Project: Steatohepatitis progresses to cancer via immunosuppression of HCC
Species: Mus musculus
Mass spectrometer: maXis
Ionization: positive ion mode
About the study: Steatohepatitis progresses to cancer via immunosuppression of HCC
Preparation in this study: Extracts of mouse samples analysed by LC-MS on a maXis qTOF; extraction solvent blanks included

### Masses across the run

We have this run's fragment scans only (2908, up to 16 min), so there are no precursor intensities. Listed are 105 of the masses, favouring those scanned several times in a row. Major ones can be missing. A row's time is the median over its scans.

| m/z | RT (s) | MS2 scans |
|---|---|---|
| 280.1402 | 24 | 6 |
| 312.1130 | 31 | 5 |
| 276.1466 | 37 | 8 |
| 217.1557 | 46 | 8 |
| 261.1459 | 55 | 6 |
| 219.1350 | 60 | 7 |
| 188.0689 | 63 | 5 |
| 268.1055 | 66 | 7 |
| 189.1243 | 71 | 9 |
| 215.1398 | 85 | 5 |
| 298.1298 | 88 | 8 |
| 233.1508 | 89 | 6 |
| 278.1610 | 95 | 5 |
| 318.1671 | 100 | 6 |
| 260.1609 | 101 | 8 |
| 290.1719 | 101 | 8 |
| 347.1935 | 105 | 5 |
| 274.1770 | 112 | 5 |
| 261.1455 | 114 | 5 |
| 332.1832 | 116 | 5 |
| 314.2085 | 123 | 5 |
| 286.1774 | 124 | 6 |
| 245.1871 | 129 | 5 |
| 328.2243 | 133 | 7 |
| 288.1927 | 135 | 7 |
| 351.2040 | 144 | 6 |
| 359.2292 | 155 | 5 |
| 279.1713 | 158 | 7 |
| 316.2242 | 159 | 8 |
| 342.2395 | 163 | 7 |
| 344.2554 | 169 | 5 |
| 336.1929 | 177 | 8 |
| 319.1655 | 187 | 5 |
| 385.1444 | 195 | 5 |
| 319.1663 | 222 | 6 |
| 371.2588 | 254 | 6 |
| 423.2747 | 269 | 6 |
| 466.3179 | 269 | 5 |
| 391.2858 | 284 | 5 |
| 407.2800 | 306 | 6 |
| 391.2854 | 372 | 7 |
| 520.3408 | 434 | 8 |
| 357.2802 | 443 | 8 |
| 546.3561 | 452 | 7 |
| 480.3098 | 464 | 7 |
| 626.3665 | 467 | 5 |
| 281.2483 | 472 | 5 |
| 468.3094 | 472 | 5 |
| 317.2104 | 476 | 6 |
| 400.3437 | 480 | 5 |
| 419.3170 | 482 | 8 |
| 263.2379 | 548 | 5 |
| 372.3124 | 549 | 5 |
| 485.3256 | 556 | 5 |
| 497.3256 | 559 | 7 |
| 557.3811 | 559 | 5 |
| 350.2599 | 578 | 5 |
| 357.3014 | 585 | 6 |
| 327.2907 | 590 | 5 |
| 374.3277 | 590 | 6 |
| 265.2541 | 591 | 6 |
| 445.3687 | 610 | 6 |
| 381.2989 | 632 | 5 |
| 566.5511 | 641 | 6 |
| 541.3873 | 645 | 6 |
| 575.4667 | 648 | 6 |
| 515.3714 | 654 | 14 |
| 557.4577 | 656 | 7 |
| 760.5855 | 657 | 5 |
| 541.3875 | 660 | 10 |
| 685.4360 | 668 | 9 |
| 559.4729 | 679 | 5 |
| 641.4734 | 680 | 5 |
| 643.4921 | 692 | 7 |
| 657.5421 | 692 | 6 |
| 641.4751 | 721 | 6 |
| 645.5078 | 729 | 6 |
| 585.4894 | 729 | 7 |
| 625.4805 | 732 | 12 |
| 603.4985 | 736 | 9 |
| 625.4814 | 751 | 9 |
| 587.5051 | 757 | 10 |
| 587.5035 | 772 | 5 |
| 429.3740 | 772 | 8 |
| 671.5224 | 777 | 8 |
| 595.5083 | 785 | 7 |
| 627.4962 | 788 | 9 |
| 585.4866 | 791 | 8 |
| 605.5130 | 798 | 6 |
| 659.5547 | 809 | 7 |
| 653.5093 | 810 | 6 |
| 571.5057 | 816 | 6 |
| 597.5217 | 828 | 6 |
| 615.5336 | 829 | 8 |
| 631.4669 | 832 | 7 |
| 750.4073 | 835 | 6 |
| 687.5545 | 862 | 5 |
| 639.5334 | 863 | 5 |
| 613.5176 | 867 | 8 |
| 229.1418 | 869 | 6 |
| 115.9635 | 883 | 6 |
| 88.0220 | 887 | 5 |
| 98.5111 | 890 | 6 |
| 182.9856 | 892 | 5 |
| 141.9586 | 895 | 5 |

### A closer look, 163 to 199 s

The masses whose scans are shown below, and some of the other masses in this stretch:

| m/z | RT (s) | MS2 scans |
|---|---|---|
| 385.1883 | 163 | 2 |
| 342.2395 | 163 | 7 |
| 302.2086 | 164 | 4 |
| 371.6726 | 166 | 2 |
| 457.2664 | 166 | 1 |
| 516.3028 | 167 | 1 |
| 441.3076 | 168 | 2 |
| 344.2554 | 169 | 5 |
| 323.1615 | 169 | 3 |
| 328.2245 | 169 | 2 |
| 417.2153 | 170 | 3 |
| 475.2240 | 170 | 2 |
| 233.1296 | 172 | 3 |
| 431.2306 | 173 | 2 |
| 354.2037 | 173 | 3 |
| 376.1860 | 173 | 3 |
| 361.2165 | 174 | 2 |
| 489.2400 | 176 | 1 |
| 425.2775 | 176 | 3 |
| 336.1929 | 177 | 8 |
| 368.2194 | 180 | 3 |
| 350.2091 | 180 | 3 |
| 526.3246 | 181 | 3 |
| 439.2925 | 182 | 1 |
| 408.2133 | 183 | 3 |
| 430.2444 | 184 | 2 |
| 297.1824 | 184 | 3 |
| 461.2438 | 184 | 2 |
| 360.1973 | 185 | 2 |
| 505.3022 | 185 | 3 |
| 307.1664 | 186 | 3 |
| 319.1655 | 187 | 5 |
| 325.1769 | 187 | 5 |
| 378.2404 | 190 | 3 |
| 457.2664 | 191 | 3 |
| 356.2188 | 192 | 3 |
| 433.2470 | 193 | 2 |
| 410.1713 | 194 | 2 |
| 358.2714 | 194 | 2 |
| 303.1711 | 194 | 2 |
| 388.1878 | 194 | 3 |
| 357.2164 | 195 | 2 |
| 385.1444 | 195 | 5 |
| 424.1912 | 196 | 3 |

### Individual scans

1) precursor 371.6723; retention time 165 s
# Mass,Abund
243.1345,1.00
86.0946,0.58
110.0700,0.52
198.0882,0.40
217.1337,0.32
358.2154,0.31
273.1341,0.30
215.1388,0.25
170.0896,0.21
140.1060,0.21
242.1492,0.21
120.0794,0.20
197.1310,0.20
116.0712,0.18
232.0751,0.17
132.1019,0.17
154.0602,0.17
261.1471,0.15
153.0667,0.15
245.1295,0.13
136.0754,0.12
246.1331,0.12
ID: Small ions: 116.0712 C5H10NO2+.

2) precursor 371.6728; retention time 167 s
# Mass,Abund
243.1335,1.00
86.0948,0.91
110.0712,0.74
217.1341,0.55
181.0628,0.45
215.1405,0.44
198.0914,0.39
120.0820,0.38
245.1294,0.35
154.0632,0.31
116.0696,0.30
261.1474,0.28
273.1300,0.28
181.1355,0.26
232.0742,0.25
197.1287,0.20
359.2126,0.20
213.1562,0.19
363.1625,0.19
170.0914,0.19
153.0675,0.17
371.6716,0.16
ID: Small ions: 116.0696 C5H10NO2+.

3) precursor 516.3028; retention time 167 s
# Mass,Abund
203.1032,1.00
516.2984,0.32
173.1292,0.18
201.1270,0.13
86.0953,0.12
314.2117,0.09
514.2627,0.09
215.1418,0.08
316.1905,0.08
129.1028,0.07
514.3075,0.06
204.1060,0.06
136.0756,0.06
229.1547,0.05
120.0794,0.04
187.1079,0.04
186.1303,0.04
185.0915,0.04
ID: Ion C23H42N5O8+, likely [M+H]+ of C23H41N5O8; structure open. Class: Polypeptides.
Peak formulas, by exact mass:
86.0953 C5H12N+
129.1028 C6H13N2O+
136.0756 C8H10NO+
173.1292 C8H17N2O2+
185.0915 C8H13N2O3+
187.1079 C8H15N2O3+
201.1270 C14H17O+
203.1032 C8H15N2O4+
229.1547 C11H21N2O3+
314.2117 C20H28NO2+
516.2984 precursor

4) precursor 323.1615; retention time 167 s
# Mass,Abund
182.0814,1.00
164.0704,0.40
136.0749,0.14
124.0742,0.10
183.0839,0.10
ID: Best ion formula, uncertain: C16H23N2O5+.
Peak formulas, by exact mass:
136.0749 C8H10NO+
164.0704 C9H10NO2+
182.0814 C9H12NO3+

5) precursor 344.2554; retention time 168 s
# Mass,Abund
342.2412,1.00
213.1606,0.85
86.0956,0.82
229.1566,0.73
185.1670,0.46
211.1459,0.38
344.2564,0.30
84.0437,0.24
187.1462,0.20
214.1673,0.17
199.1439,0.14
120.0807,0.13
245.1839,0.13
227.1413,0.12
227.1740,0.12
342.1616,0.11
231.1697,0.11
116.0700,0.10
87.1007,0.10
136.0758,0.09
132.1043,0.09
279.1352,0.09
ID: Ion C17H34N3O4+, likely [M+H]+ of C17H33N3O4; structure open.
Peak formulas, by exact mass:
84.0437 C4H6NO+
86.0956 C5H12N+
116.0700 C5H10NO2+
120.0807 C8H10N+
136.0758 C8H10NO+
199.1439 C10H19N2O2+
213.1606 C11H21N2O2+
227.1740 C12H23N2O2+
229.1566 C14H19N3+•
231.1697 C11H23N2O3+
344.2564 precursor

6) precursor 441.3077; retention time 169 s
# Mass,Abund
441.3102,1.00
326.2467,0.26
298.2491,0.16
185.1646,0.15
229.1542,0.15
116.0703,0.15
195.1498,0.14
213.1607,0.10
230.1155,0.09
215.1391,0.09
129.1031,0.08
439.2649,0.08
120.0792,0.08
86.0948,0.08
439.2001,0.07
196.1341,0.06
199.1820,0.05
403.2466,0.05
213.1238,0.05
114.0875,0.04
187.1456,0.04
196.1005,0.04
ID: Ion C22H41N4O5+, likely [M+H]+ of C22H40N4O5; structure open. A better scan would help confirm this.
Peak formulas, by exact mass:
116.0703 C5H10NO2+
129.1031 C6H13N2O+
185.1646 C10H21N2O+
195.1498 C11H19N2O+
196.1005 C13H12N2+•
196.1341 C11H18NO2+
213.1238 C10H17N2O3+
213.1607 C11H21N2O2+
215.1391 C10H19N2O3+
229.1542 C11H21N2O3+
298.2491 C16H32N3O2+
441.3102 precursor

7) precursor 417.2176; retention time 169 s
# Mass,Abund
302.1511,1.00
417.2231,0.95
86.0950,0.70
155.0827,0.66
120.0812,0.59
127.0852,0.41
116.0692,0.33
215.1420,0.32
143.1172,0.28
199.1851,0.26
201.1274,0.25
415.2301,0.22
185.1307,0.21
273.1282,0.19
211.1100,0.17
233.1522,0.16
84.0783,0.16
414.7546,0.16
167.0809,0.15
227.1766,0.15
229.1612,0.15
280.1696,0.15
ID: Small ions: 120.0812 C8H10N+. Commonly read as 120.0812 (phenylalanine immonium), though other structures fit.

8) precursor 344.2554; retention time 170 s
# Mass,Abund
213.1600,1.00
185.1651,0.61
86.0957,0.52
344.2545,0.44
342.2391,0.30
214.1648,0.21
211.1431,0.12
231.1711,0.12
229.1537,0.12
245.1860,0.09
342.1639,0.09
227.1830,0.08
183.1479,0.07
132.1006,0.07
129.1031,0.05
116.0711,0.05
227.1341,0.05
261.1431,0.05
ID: [M+H]+ of C17H33N3O4; a weak lead is Ile-Val-Leu, CCC(C)C(N)C(=O)NC(C(=O)NC(CC(C)C)C(=O)O)C(C)C or something close to it. Class: Polypeptides.
Peak formulas, by exact mass:
86.0957 C5H12N+
116.0711 C5H10NO2+
129.1031 C6H13N2O+
183.1479 C10H19N2O+
185.1651 C10H21N2O+
211.1431 C11H19N2O2+
213.1600 C11H21N2O2+
229.1537 C11H21N2O3+
231.1711 C11H23N2O3+
245.1860 C12H25N2O3+ loss of C5H9NO
344.2545 precursor

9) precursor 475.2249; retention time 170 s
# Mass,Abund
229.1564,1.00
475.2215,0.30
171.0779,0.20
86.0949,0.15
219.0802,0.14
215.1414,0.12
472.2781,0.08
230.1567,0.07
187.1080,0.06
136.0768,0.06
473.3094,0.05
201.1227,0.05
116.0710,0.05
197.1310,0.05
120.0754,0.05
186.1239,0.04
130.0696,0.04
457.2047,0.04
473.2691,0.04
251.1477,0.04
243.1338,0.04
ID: Ion C20H35N4O7S+, likely [M+H]+ of C20H34N4O7S; structure open. A better scan would help confirm this.
Ranked candidates for C20H34N4O7S [M+H]+:
0.08 CCC(C)C(NC(=O)C1CCCN1C(=O)C(CCSC)NC(=O)C(N)CC(=O)O)C(=O)O (in silico)
0.03 CSCCC(NC(=O)C(N)CC(=O)O)C(=O)N1CCCC1C(=O)NC(CC(C)C)C(=O)O (in silico)
0.89 none of these
Peak formulas, by exact mass:
116.0710 C5H10NO2+
130.0696 C6H12NS+
136.0768 C8H10NO+
171.0779 C10H9N3+•
186.1239 C8H16N3O2+
187.1080 C8H15N2O3+
197.1310 C15H17+
201.1227 C9H17N2O3+
229.1564 C14H19N3+•
230.1567 C12H24NOS+
243.1338 C11H19N2O4+
475.2215 precursor

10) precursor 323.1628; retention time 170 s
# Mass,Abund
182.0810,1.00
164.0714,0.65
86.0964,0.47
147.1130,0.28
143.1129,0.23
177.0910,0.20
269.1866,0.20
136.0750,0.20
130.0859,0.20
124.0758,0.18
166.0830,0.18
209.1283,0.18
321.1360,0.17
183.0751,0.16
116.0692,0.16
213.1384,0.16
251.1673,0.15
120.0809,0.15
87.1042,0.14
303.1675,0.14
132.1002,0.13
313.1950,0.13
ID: Best ion formula, uncertain: C16H23N2O5+. A better scan would help confirm this.
Peak formulas, by exact mass:
86.0964 C5H12N+
120.0809 C8H10N+
124.0758 C7H10NO+
130.0859 C6H12NO2+
136.0750 C8H10NO+
147.1130 C6H15N2O2+
164.0714 C9H10NO2+
177.0910 C11H13O2+
182.0810 C9H12NO3+
183.0751 C8H11N2O3+
209.1283 C11H17N2O2+
213.1384 C14H17N2+

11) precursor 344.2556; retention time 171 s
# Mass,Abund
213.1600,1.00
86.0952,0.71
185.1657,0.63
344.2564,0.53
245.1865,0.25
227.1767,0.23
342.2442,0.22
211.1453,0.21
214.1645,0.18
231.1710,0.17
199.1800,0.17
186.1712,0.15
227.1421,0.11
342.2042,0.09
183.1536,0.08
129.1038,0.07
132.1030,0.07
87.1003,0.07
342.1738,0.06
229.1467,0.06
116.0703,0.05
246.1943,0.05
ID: [M+H]+ of C17H33N3O4; a weak lead is Ile-Val-Leu, CCC(C)C(N)C(=O)NC(C(=O)NC(CC(C)C)C(=O)O)C(C)C or something close to it. Class: Polypeptides.
Peak formulas, by exact mass:
86.0952 C5H12N+
116.0703 C5H10NO2+
132.1030 C6H14NO2+
185.1657 C10H21N2O+
199.1800 C11H23N2O+
211.1453 C11H19N2O2+
213.1600 C11H21N2O2+
227.1767 C12H23N2O2+
231.1710 C11H23N2O3+
245.1865 C12H25N2O3+ loss of C5H9NO
344.2564 precursor

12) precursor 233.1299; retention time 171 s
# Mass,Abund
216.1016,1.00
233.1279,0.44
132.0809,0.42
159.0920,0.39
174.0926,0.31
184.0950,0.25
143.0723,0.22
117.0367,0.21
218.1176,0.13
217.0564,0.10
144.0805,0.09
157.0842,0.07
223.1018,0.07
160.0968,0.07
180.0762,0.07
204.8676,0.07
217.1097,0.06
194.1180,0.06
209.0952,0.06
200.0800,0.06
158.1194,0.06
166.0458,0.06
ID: Tentatively Tryptophan ethyl ester, CCOC(=O)C(N)Cc1c[nH]c2ccccc12 (C13H16N2O2, [M+H]+). Class: Carboxylic acids and derivatives.
Ranked candidates for C13H16N2O2 [M+H]+:
0.62 Tryptophan ethyl ester, CCOC(=O)C(N)Cc1c[nH]c2ccccc12
0.38 none of these
Peak formulas, by exact mass:
132.0809 C9H10N+
143.0723 C10H9N+•
144.0805 C10H10N+ loss of C3H7NO2
159.0920 C10H11N2+ loss of C3H6O2
174.0926 C11H12NO+ loss of C2H5NO
194.1180 C11H16NO2+ loss of C2HN
216.1016 C13H14NO2+ loss of NH3
233.1279 precursor

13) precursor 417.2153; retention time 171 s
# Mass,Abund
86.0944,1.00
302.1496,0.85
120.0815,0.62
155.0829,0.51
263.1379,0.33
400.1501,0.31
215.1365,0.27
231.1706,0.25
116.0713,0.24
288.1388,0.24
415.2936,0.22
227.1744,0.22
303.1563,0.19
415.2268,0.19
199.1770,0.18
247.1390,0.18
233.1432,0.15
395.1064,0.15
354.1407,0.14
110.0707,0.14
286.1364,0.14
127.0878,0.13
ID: Small ions: 120.0815 C8H10N+, 116.0713 C5H10NO2+, 110.0707 C5H8N3+. Commonly read as 120.0815 (phenylalanine immonium), though other structures fit.

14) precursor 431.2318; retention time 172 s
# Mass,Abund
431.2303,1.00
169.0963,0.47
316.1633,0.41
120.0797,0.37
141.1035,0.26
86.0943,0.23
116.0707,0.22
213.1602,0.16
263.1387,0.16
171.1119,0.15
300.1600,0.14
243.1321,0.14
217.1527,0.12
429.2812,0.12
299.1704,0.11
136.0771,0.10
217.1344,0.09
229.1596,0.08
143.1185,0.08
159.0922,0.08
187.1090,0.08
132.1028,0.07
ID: Ion C22H31N4O5+, likely [M+H]+ of C22H30N4O5; structure open. Class: Polypeptides. A better scan would help confirm this.
Ranked candidates for C22H30N4O5 [M+H]+:
0.17 CC(N)C(=O)N1CCCC1C(=O)NC(Cc1ccccc1)C(=O)N1CCCC1C(=O)O (in silico)
0.83 none of these
Peak formulas, by exact mass:
116.0707 C5H10NO2+
120.0797 C8H10N+
132.1028 C6H14NO2+
143.1185 C7H15N2O+
159.0922 C10H11N2+
169.0963 C8H13N2O2+
171.1119 C8H15N2O2+
187.1090 C8H15N2O3+
213.1602 C11H21N2O2+
217.1344 C13H17N2O+
229.1596 C16H21O+
243.1321 C11H19N2O4+
263.1387 C14H19N2O3+
299.1704 C13H23N4O4+
300.1600 C18H22NO3+
316.1633 C17H22N3O3+
431.2303 precursor

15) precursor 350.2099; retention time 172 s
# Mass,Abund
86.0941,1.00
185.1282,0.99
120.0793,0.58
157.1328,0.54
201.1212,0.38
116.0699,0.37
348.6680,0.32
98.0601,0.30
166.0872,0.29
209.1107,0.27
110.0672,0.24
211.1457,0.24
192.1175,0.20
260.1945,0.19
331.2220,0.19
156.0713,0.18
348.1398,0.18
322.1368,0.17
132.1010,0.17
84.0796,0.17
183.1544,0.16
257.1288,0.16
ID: Best ion formula, uncertain: C18H28N3O4+.

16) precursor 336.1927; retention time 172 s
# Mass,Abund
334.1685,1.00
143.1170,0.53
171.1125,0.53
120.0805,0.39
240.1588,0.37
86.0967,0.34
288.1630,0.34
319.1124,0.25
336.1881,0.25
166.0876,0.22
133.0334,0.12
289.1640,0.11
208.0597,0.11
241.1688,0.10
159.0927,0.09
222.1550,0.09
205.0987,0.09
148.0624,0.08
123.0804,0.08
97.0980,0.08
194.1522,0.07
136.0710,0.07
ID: Ion C17H26N3O4+, likely [M+H]+ of C17H25N3O4; structure open.
Peak formulas, by exact mass:
86.0967 C5H12N+
120.0805 C8H10N+
123.0804 C8H11O+
136.0710 C3H10N3O3+
143.1170 C7H15N2O+
159.0927 C10H11N2+
171.1125 C8H15N2O2+
208.0597 C10H10NO4+
240.1588 C13H22NO3+ loss of C4H4N2O
241.1688 C16H21N2+ loss of CH5NO4
336.1881 precursor

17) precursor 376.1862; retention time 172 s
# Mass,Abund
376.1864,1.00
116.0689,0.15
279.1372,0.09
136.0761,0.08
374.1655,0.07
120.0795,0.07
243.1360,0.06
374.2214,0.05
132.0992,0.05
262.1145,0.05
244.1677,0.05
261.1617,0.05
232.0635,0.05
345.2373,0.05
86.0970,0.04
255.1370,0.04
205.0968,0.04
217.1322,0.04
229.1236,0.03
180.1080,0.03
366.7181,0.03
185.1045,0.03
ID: Best ion formula, uncertain: C19H26N3O5+. This ion alone may not settle the call.

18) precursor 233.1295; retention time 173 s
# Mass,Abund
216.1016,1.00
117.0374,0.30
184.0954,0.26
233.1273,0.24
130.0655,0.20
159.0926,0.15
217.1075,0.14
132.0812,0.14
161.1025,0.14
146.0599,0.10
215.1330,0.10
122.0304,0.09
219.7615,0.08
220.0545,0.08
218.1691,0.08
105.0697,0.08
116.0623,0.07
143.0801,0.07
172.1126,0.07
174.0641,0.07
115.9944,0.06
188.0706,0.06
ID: Ion C13H17N2O2+, likely [M+H]+ of C13H16N2O2; structure open.
Ranked candidates for C13H16N2O2 [M+H]+:
0.18 Tryptophan ethyl ester, CCOC(=O)C(N)Cc1c[nH]c2ccccc12
0.82 none of these
Peak formulas, by exact mass:
105.0697 C8H9+
130.0655 C9H8N+
132.0812 C9H10N+
146.0599 C9H8NO+ loss of C4H9NO
159.0926 C10H11N2+ loss of C3H6O2
172.1126 C12H14N+ loss of CH3NO2
188.0706 C11H10NO2+ loss of C2H7N
216.1016 C13H14NO2+ loss of NH3
233.1273 precursor

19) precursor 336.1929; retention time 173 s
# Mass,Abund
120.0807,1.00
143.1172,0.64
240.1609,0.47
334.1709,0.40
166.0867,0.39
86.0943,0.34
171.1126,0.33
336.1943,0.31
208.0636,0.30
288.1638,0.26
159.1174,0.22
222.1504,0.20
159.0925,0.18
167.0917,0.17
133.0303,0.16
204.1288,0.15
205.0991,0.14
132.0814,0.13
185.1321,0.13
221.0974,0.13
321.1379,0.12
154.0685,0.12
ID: Best ion formula, uncertain: C17H26N3O4+.
Ranked candidates for C17H25N3O4 [M+H]+:
0.21 Gly-Leu-Phe, CC(C)CC(NC(=O)CN)C(=O)NC(Cc1ccccc1)C(=O)O
0.09 Leu-Gly-Phe, CC(C)CC(N)C(=O)NCC(=O)NC(Cc1ccccc1)C(=O)O
0.04 Gly-Ile-Phe, CCC(C)C(NC(=O)CN)C(=O)NC(Cc1ccccc1)C(=O)O
0.04 Ile-Gly-Phe, CCC(C)C(N)C(=O)NCC(=O)NC(Cc1ccccc1)C(=O)O
0.62 none of these
Peak formulas, by exact mass:
120.0807 C8H10N+
132.0814 C9H10N+
143.1172 C7H15N2O+
159.0925 C10H11N2+
159.1174 C12H15+
166.0867 C9H12NO2+
171.1126 C8H15N2O2+
185.1321 C14H17+
221.0974 C16H13O+
222.1504 C13H20NO2+
240.1609 C13H22NO3+ loss of C4H4N2O
336.1943 precursor

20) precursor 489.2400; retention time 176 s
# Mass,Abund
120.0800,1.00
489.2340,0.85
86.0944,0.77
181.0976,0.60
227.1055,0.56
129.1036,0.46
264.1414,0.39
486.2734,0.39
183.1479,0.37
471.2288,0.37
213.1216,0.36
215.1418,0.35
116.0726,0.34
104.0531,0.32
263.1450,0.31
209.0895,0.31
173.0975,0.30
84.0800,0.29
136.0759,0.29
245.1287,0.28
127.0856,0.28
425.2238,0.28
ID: Mass differences fit H2O to 471.2288, CH2O2 + H2O to 425.2238. Small ions: 84.0800 C5H10N+. Commonly read as 84.0800 (lysine or pipecolate immonium), though other structures fit.

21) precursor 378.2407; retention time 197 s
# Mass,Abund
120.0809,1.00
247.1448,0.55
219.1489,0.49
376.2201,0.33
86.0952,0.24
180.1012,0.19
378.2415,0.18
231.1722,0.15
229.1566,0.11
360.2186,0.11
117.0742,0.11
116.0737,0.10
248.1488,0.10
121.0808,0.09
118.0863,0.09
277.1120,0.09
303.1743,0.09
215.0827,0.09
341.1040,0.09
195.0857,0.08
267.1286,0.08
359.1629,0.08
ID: Ion C20H32N3O4+, likely [M+H]+ of C20H31N3O4; structure open.
Ranked candidates for C20H31N3O4 [M+H]+:
0.21 Phe-Val-Leu, CC(C)CC(NC(=O)C(NC(=O)C(N)Cc1ccccc1)C(C)C)C(=O)O
0.04 Phe-Leu-Val, CC(C)CC(NC(=O)C(N)Cc1ccccc1)C(=O)NC(C(=O)O)C(C)C
0.04 Phe-Val-Ile, CCC(C)C(NC(=O)C(NC(=O)C(N)Cc1ccccc1)C(C)C)C(=O)O
0.71 none of these
Peak formulas, by exact mass:
86.0952 C5H12N+
118.0863 C5H12NO2+
120.0809 C8H10N+
180.1012 C10H14NO2+
219.1489 C13H19N2O+
229.1566 C14H19N3+•
231.1722 C14H21N3+•
247.1448 C14H19N2O2+
378.2415 precursor

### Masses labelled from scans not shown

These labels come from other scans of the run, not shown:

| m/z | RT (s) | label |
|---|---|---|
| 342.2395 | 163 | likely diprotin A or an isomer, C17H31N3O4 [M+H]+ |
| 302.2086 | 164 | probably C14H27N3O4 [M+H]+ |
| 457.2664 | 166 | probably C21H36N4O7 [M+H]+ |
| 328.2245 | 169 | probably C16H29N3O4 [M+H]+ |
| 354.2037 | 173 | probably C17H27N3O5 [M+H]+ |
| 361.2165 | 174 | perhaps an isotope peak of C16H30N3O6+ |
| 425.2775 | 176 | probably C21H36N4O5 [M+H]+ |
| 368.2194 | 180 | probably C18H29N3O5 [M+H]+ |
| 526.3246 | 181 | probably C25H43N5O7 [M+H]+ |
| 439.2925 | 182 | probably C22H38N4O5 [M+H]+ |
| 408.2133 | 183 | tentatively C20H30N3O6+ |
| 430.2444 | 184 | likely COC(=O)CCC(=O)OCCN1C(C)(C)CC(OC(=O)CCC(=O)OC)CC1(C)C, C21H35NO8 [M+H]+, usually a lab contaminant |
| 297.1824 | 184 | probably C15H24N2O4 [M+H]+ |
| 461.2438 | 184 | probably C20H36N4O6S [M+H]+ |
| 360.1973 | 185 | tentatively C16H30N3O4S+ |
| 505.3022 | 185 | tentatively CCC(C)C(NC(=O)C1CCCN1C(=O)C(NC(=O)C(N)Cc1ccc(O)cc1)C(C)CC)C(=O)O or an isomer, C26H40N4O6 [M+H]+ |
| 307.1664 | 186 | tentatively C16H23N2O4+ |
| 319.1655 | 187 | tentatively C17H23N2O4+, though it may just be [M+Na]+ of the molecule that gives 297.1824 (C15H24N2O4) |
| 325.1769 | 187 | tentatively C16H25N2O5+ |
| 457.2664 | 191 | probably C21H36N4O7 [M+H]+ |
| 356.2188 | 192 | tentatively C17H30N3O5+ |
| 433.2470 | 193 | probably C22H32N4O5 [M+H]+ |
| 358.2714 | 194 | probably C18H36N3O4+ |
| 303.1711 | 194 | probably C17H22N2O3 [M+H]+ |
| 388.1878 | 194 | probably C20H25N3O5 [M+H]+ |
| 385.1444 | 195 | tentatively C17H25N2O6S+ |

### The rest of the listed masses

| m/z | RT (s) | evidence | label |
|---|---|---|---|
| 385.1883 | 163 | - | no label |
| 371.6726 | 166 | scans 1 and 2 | no label |
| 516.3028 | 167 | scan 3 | probably C23H41N5O8 [M+H]+ |
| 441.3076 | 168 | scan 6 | probably C22H40N4O5 [M+H]+ |
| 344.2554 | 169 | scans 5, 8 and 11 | tentatively Ile-Val-Leu or an isomer, C17H33N3O4 [M+H]+ |
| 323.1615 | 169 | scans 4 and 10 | tentatively C16H23N2O5+ |
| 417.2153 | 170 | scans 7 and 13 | no label |
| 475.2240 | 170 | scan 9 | probably C20H34N4O7S [M+H]+ |
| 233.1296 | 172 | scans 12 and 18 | tentatively Tryptophan ethyl ester, C13H16N2O2 [M+H]+ |
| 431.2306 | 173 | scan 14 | probably C22H30N4O5 [M+H]+ |
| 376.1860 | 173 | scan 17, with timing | tentatively C19H26N3O5+, though it may just be [M+Na]+ of the molecule that gives 354.2037 (C17H27N3O5) |
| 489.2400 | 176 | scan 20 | no label |
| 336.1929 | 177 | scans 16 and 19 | probably C17H25N3O4 [M+H]+ |
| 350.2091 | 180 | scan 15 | tentatively C18H28N3O4+ |
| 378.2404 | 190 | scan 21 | probably C20H31N3O4 [M+H]+ |
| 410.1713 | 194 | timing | probably [M+Na]+ of the molecule that gives 388.1878 (C20H25N3O5) |
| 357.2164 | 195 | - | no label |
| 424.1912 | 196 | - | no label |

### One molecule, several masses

- At 194 s, 2 masses probably come from one molecule, C20H25N3O5: 388.1878 [M+H]+ and 410.1713 [M+Na]+.